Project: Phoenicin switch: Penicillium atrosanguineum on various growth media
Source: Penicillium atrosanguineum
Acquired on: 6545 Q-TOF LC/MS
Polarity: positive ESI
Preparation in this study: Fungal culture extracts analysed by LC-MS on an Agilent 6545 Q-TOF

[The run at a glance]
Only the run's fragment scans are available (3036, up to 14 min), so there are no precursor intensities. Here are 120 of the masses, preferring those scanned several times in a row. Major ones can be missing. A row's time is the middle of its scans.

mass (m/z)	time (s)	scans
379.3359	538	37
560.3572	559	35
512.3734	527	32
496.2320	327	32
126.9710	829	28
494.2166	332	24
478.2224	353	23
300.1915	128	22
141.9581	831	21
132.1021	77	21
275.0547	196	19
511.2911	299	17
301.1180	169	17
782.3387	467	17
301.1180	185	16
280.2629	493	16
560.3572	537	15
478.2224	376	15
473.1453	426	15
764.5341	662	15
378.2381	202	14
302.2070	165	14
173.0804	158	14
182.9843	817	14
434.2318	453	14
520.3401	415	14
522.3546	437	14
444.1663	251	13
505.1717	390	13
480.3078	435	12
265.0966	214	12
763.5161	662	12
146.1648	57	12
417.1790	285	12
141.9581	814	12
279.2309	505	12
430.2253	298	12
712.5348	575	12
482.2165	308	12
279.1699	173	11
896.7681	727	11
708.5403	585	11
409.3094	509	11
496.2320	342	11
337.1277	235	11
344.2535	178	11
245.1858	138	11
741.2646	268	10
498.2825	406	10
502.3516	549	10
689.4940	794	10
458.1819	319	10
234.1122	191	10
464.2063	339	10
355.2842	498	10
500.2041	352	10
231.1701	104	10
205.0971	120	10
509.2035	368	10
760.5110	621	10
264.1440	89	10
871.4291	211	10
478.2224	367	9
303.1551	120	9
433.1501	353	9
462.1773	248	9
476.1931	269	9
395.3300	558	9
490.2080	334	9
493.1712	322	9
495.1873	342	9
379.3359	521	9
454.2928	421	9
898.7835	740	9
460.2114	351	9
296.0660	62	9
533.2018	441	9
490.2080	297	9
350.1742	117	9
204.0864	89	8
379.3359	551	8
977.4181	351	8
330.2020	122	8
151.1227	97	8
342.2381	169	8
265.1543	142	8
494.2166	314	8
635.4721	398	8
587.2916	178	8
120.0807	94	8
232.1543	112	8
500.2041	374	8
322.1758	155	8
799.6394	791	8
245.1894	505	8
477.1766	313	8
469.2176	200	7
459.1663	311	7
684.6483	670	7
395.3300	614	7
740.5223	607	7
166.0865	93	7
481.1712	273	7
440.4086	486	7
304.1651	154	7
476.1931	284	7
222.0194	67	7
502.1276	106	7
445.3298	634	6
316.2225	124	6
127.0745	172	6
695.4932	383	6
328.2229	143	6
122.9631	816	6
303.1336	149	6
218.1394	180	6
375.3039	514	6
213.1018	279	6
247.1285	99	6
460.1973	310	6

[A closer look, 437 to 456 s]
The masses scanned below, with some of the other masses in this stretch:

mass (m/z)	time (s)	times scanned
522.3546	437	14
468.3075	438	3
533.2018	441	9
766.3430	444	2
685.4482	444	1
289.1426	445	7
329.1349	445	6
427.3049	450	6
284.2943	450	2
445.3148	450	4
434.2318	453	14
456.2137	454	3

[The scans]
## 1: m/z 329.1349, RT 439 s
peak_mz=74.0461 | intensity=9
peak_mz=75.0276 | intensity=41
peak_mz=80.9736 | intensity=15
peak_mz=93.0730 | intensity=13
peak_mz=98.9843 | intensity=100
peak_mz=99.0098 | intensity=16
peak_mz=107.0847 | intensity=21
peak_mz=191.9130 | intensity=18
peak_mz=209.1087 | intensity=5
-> Ion C17H22NaO5+, likely [M+Na]+ of C17H22O5; structure open. This ion alone may not settle the call.
Peaks: 107.0847 C8H11+

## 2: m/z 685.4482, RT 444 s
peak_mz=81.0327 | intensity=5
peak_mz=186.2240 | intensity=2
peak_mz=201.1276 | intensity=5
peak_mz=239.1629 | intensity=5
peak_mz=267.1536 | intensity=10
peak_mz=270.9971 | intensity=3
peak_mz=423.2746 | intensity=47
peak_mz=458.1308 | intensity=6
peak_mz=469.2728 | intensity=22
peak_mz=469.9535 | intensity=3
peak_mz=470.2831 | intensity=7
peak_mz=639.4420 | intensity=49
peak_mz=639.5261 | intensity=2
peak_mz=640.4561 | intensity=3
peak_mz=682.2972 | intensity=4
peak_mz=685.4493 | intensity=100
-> Neutral losses: CH2O2 to 639.4420.

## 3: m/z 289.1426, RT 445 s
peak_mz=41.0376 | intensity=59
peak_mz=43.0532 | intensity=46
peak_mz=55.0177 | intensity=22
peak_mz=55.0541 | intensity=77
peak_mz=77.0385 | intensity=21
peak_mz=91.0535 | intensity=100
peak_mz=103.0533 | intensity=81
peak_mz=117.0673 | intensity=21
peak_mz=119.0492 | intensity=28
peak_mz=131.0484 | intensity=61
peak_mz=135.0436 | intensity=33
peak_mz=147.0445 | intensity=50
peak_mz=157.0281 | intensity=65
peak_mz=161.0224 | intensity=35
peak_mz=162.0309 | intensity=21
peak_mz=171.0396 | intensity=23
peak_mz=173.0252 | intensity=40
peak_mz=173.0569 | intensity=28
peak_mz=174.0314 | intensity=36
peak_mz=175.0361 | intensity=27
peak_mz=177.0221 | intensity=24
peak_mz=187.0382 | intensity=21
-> Tentative composition C17H21O4+. This scan alone may not settle the call.
Peaks: 41.0376 C3H5+ | 43.0532 C3H7+ | 55.0177 C3H3O+ | 55.0541 C4H7+ | 77.0385 C6H5+ | 91.0535 C7H7+ | 103.0533 C8H7+ | 119.0492 C8H7O+ | 131.0484 C9H7O+ | 135.0436 C8H7O2+ | 147.0445 C9H7O2+ | 161.0224 C9H5O3+ | 162.0309 C9H6O3+• | 174.0314 C10H6O3+• | 187.0382 C11H7O3+

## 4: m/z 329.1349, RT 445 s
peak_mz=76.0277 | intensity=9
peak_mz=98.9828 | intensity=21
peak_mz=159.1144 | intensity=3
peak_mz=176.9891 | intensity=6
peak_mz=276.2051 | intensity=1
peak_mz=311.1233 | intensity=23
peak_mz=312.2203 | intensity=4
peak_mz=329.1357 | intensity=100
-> Composition C17H22NaO5+; not identified further. This ion alone may not settle the call.

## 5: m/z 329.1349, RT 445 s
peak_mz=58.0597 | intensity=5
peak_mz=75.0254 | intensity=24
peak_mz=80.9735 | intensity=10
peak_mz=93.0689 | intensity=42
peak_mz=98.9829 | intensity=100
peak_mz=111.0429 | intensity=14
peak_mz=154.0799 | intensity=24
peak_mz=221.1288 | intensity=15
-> Tentative composition C17H22NaO5+. This ion alone may not settle the call.

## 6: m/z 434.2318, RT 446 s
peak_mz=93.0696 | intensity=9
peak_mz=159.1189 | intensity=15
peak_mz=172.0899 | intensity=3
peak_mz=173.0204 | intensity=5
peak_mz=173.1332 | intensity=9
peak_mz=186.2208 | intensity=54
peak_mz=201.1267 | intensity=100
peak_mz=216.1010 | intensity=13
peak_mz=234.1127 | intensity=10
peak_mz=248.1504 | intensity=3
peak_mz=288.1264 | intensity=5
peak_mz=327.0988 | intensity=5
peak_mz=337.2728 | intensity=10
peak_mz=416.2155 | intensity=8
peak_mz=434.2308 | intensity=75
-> Tentative composition C27H32NO4+.
Peaks: 93.0696 C7H9+ | 173.1332 C13H17+ | 201.1267 C14H17O+ | 216.1010 C13H14NO2+ | 234.1127 C13H16NO3+ | 434.2308 C27H32NO4+ precursor

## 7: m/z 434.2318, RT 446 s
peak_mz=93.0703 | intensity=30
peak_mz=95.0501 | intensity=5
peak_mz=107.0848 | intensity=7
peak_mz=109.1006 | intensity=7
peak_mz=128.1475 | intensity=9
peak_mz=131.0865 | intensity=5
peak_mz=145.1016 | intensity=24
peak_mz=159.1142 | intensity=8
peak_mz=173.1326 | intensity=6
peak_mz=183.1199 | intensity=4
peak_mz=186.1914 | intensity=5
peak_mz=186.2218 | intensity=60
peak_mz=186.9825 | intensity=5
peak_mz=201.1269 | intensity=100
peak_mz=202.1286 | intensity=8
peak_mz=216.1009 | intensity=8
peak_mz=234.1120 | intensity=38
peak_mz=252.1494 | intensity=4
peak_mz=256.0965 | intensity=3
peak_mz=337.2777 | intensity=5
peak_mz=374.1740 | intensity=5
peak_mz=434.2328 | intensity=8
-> Tentative composition C27H32NO4+.
Peaks: 93.0703 C7H9+ | 107.0848 C8H11+ | 109.1006 C8H13+ | 145.1016 C11H13+ | 173.1326 C13H17+ | 201.1269 C14H17O+ | 216.1009 C13H14NO2+ | 234.1120 C13H16NO3+ | 374.1740 C24H24NO3+ loss of C3H8O | 434.2328 C27H32NO4+ precursor

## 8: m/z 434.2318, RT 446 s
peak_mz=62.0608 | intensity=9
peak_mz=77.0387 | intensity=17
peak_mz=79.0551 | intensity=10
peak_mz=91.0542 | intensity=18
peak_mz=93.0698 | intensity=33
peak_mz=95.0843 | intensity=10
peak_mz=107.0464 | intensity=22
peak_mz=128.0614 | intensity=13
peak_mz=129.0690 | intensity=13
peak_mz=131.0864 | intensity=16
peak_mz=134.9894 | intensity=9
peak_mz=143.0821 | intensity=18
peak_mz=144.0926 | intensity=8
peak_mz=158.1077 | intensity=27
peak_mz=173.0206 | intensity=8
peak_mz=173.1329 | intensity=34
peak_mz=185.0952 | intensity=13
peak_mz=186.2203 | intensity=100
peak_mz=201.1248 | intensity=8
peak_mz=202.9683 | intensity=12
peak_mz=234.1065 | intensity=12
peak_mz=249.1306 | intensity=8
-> Tentative composition C27H32NO4+. This scan alone may not settle the call.

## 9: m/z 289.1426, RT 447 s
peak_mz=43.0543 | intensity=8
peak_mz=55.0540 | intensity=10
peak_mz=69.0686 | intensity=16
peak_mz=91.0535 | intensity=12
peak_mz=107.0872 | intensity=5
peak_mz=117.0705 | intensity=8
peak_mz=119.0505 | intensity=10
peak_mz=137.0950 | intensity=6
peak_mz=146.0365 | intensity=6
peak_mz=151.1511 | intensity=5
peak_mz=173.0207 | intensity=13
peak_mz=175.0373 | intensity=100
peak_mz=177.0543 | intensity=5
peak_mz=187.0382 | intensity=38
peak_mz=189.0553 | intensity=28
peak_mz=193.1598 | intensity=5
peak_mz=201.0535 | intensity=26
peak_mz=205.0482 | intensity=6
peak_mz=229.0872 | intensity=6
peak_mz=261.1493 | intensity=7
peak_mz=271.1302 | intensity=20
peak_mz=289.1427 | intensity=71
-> Tentative composition C17H21O4+. This scan alone may not settle the call.

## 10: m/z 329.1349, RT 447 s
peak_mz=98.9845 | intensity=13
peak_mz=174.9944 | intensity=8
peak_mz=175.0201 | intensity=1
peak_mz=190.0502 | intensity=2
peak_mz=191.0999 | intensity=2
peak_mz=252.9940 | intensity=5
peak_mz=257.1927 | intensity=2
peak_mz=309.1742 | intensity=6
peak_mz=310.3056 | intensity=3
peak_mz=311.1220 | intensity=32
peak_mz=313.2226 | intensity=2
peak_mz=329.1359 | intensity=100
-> Composition C17H22NaO5+; not identified further. This ion alone may not settle the call.

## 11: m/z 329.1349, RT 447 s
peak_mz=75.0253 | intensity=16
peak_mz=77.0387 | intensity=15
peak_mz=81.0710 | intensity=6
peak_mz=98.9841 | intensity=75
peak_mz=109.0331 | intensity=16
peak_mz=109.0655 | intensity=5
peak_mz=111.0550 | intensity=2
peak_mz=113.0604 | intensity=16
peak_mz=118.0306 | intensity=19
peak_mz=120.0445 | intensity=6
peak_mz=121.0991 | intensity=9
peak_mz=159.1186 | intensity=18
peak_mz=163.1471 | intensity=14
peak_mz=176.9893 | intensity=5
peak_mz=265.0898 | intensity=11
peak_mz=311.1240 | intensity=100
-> Tentative composition C17H22NaO5+.
Peaks: 77.0387 C6H5+ | 109.0655 C7H9O+ | 113.0604 C6H9O2+ | 163.1471 C12H19+ | 311.1240 C17H20NaO4+ loss of H2O

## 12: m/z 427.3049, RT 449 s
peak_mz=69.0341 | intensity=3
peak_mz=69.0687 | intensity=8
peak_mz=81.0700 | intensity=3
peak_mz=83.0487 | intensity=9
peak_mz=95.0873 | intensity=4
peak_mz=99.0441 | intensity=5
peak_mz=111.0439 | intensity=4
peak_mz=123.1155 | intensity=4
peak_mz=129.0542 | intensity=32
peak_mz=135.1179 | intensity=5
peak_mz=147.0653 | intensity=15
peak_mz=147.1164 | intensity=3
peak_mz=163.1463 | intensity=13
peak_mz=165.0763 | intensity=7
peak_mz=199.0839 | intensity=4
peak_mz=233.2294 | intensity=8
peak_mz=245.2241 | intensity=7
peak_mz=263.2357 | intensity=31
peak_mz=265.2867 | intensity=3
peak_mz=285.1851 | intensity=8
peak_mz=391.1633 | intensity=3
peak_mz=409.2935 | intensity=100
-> Ion C24H43O6+, likely [M+H]+ of C24H42O6; structure open. Class: Fatty Acyls.
Peaks: 83.0487 C5H7O+ | 99.0441 C5H7O2+ | 129.0542 C6H9O3+ | 147.0653 C6H11O4+ | 165.0763 C6H13O5+ | 263.2357 C18H31O+ | 409.2935 C24H41O5+ loss of H2O
Chance of each structure for C24H42O6 [M+H]+: 33% CCCCCC=CCC=CCCCCCCCC(=O)OCC(O)C1OCC(O)C1O | 8% CCCCCCC(O)CC=CCCCCCCCC(=O)OC1COC2C(O)COC12 | 5% CCCCCC=CCC=CCCCCCCCC(=O)OC(CO)C1OCC(O)C1O | 54% other

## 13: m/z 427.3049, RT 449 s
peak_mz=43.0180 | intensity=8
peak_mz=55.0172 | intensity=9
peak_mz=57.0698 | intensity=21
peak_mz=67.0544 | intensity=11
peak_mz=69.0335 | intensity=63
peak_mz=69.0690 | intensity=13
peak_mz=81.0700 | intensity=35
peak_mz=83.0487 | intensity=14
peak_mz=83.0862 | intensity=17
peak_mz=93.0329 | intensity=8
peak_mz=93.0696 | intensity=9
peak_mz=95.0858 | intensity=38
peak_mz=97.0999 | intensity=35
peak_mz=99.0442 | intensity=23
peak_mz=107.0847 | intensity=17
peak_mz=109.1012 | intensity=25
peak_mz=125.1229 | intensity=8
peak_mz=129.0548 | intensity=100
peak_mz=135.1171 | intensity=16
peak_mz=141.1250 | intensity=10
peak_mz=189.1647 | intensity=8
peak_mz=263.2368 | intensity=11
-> Composition C24H43O6+; not identified further. Class: Fatty Acyls.
Peaks: 43.0180 C2H3O+ | 55.0172 C3H3O+ | 57.0698 C4H9+ | 67.0544 C5H7+ | 69.0335 C4H5O+ | 69.0690 C5H9+ | 81.0700 C6H9+ | 83.0487 C5H7O+ | 83.0862 C6H11+ | 93.0329 C6H5O+ | 93.0696 C7H9+ | 95.0858 C7H11+ | 99.0442 C5H7O2+ | 107.0847 C8H11+ | 109.1012 C8H13+ | 129.0548 C6H9O3+ | 135.1171 C10H15+ | 263.2368 C18H31O+

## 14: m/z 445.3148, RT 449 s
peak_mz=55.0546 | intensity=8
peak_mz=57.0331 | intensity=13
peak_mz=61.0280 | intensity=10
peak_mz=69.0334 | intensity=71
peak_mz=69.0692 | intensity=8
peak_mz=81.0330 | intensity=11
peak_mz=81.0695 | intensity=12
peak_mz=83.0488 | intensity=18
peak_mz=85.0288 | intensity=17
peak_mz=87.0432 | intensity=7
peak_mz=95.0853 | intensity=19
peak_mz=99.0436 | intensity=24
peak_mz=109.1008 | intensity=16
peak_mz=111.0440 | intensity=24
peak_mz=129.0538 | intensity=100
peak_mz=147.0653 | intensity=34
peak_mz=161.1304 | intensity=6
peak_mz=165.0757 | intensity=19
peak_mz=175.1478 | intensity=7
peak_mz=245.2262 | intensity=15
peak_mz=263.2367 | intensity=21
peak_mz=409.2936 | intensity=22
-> Composition C24H45O7+; not identified further.
Peaks: 55.0546 C4H7+ | 57.0331 C3H5O+ | 61.0280 C2H5O2+ | 69.0334 C4H5O+ | 69.0692 C5H9+ | 81.0330 C5H5O+ | 81.0695 C6H9+ | 83.0488 C5H7O+ | 85.0288 C4H5O2+ | 87.0432 C4H7O2+ | 95.0853 C7H11+ | 99.0436 C5H7O2+ | 109.1008 C8H13+ | 111.0440 C6H7O2+ | 129.0538 C6H9O3+ | 147.0653 C6H11O4+ | 165.0757 C6H13O5+ | 175.1478 C13H19+ | 263.2367 C18H31O+ | 409.2936 C24H41O5+ loss of 2 H2O

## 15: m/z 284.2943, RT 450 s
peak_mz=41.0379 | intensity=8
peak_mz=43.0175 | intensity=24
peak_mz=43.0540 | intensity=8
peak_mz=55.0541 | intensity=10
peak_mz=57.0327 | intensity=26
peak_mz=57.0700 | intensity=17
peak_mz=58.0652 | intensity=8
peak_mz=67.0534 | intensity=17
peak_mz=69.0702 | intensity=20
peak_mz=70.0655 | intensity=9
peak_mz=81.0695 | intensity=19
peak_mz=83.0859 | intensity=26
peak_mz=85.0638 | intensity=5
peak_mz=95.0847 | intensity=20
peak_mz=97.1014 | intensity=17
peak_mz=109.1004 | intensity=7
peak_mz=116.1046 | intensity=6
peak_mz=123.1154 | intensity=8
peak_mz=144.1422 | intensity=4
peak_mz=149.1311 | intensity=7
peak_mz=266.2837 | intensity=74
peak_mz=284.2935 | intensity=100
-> Ion C18H38NO+, likely [M+H]+ of C18H37NO; structure open.
Peaks: 41.0379 C3H5+ | 43.0175 C2H3O+ | 43.0540 C3H7+ | 55.0541 C4H7+ | 57.0327 C3H5O+ | 57.0700 C4H9+ | 58.0652 C3H8N+ | 67.0534 C5H7+ | 69.0702 C5H9+ | 70.0655 C4H8N+ | 81.0695 C6H9+ | 83.0859 C6H11+ | 85.0638 C5H9O+ | 95.0847 C7H11+ | 97.1014 C7H13+ | 109.1004 C8H13+ | 266.2837 C18H36N+ loss of H2O | 284.2935 C18H38NO+ precursor

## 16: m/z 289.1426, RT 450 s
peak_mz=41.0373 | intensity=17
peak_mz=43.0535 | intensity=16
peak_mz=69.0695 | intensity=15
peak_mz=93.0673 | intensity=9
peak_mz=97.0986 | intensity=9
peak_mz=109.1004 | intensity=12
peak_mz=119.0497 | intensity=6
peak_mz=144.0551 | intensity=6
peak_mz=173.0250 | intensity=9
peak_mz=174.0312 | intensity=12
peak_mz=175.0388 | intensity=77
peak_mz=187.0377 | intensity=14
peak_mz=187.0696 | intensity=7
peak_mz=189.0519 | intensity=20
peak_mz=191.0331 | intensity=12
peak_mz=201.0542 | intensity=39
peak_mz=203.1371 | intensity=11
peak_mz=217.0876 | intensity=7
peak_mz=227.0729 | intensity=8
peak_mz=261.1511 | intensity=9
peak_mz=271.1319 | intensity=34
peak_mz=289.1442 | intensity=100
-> Composition C17H21O4+; not identified further.
Peaks: 43.0535 C3H7+ | 69.0695 C5H9+ | 109.1004 C8H13+ | 119.0497 C8H7O+ | 174.0312 C10H6O3+• | 175.0388 C10H7O3+ | 191.0331 C10H7O4+ loss of C7H14 | 201.0542 C12H9O3+ loss of C5H12O | 271.1319 C17H19O3+ loss of H2O | 289.1442 C17H21O4+ precursor

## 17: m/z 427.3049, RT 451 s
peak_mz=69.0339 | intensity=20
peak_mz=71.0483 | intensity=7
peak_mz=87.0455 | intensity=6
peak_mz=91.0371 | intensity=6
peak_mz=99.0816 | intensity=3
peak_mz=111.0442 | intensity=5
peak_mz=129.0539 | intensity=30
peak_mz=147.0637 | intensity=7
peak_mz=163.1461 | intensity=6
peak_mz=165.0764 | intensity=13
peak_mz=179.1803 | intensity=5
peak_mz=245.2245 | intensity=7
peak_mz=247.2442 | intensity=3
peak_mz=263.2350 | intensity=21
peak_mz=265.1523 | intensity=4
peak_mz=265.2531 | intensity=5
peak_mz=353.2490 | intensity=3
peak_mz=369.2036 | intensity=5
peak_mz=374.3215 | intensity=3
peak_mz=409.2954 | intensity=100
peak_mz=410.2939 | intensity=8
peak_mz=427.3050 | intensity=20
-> Composition C24H43O6+; not identified further. This scan alone may not settle the call.
Peaks: 69.0339 C4H5O+ | 71.0483 C4H7O+ | 111.0442 C6H7O2+ | 129.0539 C6H9O3+ | 165.0764 C6H13O5+ | 265.2531 C18H33O+ | 409.2954 C24H41O5+ loss of H2O | 427.3050 C24H43O6+ precursor
Chance of each structure for C24H42O6 [M+H]+: 11% CCCCCC=CCC=CCCCCCCCC(=O)OCC(O)C1OCC(O)C1O | 3% CCCCCC=CCC=CCCCCCCCC(=O)OC(CO)C1OCC(O)C1O | 86% other

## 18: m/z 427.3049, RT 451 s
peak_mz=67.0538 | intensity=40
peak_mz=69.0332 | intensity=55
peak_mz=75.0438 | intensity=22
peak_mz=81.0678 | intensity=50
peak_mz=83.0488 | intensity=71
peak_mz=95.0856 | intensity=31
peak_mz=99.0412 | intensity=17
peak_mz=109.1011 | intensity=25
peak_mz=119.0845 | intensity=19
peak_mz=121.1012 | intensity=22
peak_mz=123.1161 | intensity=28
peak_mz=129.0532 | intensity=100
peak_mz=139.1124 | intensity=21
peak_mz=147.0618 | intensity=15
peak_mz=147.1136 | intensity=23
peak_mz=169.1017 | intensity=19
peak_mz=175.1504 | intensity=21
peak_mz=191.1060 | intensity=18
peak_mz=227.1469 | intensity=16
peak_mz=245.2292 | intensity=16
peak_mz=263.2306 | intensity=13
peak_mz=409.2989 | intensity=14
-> Ion C24H43O6+, likely [M+H]+ of C24H42O6; structure open. Class: Fatty Acyls.
Peaks: 67.0538 C5H7+ | 69.0332 C4H5O+ | 75.0438 C3H7O2+ | 83.0488 C5H7O+ | 95.0856 C7H11+ | 109.1011 C8H13+ | 119.0845 C9H11+ | 121.1012 C9H13+ | 123.1161 C9H15+ | 139.1124 C9H15O+ | 169.1017 C13H13+ | 191.1060 C12H15O2+
Chance of each structure for C24H42O6 [M+H]+: 19% CCCCCC=CCC=CCCCCCCCC(=O)OCC(O)C1OCC(O)C1O | 4% CCCCCC=CCC=CCCCCCCCC(=O)OC(CO)C1OCC(O)C1O | 4% CCCCCCC(O)CC=CCCCCCCCC(=O)OC1COC2C(O)COC12 | 73% other

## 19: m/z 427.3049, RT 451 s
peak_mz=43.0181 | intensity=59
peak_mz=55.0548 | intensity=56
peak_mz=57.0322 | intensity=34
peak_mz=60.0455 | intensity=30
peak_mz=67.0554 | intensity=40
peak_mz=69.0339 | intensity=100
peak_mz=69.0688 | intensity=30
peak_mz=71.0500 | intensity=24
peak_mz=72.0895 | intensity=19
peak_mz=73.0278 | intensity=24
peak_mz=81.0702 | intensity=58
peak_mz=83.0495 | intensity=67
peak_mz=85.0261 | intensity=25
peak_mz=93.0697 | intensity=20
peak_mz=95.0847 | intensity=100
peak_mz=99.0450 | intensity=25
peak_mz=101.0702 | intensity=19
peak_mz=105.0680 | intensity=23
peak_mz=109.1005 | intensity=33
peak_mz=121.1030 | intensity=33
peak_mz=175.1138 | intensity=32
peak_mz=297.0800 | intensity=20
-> Composition C24H43O6+; not identified further.
Peaks: 43.0181 C2H3O+ | 55.0548 C4H7+ | 69.0339 C4H5O+ | 71.0500 C4H7O+ | 73.0278 C3H5O2+ | 81.0702 C6H9+ | 83.0495 C5H7O+ | 93.0697 C7H9+ | 95.0847 C7H11+ | 109.1005 C8H13+
Chance of each structure for C24H42O6 [M+H]+: 13% CCCCCC=CCC=CCCCCCCCC(=O)OCC(O)C1OCC(O)C1O | 4% CCCCCC=CCC=CCCCCCCCC(=O)OC(CO)C1OCC(O)C1O | 83% other

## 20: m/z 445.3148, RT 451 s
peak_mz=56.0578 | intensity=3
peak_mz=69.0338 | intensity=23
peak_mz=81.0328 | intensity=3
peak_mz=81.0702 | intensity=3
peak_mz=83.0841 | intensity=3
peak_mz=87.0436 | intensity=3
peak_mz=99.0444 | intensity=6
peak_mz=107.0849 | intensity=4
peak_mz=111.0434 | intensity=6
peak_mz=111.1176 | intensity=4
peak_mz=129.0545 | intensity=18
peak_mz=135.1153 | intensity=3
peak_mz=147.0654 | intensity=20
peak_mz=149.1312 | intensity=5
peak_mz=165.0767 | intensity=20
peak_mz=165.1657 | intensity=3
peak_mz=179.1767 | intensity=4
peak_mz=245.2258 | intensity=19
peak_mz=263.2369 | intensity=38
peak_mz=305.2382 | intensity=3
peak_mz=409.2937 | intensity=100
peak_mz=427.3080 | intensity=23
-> Ion C24H45O7+, likely [M+H]+ of C24H44O7; structure open.
Peaks: 69.0338 C4H5O+ | 99.0444 C5H7O2+ | 111.0434 C6H7O2+ | 129.0545 C6H9O3+ | 147.0654 C6H11O4+ | 263.2369 C18H31O+ | 409.2937 C24H41O5+ loss of 2 H2O

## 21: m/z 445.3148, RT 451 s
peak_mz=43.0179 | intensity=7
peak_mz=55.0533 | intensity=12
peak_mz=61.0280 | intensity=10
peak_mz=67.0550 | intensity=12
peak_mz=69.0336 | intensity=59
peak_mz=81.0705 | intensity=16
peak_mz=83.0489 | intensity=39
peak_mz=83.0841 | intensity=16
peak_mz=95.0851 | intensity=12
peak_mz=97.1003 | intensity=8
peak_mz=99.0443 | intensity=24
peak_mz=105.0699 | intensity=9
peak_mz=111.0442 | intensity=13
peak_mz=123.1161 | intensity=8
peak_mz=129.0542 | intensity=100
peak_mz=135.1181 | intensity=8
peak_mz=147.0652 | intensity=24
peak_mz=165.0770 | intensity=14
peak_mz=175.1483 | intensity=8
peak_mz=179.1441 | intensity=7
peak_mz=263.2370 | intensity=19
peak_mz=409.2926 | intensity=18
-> A weak lead: FA 18:2 ester of mannitol, C24H44O7, [M+H]+.
Peaks: 43.0179 C2H3O+ | 55.0533 C4H7+ | 61.0280 C2H5O2+ | 67.0550 C5H7+ | 69.0336 C4H5O+ | 81.0705 C6H9+ | 83.0489 C5H7O+ | 95.0851 C7H11+ | 97.1003 C7H13+ | 99.0443 C5H7O2+ | 105.0699 C8H9+ | 111.0442 C6H7O2+ | 123.1161 C9H15+ | 129.0542 C6H9O3+ | 147.0652 C6H11O4+ | 175.1483 C13H19+ | 263.2370 C18H31O+ | 409.2926 C24H41O5+ loss of 2 H2O

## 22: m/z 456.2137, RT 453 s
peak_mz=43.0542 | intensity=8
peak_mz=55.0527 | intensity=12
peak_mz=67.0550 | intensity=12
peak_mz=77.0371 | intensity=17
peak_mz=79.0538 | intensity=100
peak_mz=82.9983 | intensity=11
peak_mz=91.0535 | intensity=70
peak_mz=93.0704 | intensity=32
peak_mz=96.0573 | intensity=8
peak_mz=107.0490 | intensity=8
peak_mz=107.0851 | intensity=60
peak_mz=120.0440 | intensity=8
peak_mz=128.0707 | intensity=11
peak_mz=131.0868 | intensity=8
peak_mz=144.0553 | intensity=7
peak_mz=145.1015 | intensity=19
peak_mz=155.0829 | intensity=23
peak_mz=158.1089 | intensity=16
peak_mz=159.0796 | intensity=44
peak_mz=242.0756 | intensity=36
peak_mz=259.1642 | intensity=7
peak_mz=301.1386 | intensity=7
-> Tentatively fusaridione A, CC=C(C)C=C(C)C=CC=C(C)C=CC(=O)C1(C)C(=O)NC(Cc2ccc(O)cc2)C1=O (C27H31NO4, [M+Na]+). Class: Prenol lipids. This ion alone may not settle the call.
Peaks: 43.0542 C3H7+ | 67.0550 C5H7+ | 79.0538 C6H7+ | 91.0535 C7H7+ | 93.0704 C7H9+ | 107.0490 C7H7O+ | 107.0851 C8H11+ | 120.0440 C7H6NO+ | 128.0707 C6H10NO2+ | 145.1015 C11H13+ | 158.1089 C12H14+• | 159.0796 C11H11O+

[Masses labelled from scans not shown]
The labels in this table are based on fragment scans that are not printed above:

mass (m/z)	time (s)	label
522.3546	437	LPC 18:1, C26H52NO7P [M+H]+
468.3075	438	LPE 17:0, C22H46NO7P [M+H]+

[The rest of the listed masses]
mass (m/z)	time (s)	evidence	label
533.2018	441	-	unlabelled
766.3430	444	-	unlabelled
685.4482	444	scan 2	unlabelled
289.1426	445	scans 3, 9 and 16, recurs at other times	tentatively C17H21O4+ (perhaps background, or a peak's tail)
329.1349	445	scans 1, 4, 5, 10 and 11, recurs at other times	probably C17H22O5 [M+Na]+ (perhaps background, or a peak's tail)
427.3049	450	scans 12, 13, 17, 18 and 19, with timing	probably [M+H-H2O]+ of the molecule that gives 445.3148 (tentatively FA 18:2 ester of mannitol)
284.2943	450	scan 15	probably C18H37NO [M+H]+
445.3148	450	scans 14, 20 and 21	tentatively FA 18:2 ester of mannitol, C24H44O7 [M+H]+
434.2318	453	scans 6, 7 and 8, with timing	probably [M+H]+ of the molecule that gives 456.2137 (tentatively fusaridione A)
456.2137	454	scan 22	tentatively fusaridione A, C27H31NO4 [M+Na]+

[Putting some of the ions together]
- At 450 s, 2 masses probably come from one molecule, tentatively FA 18:2 ester of mannitol (C24H44O7): 445.3148 [M+H]+ and 427.3049 [M+H-H2O]+.
- At 454 s, 2 masses probably come from one molecule, tentatively fusaridione A (C27H31NO4): 456.2137 [M+Na]+ and 434.2318 [M+H]+.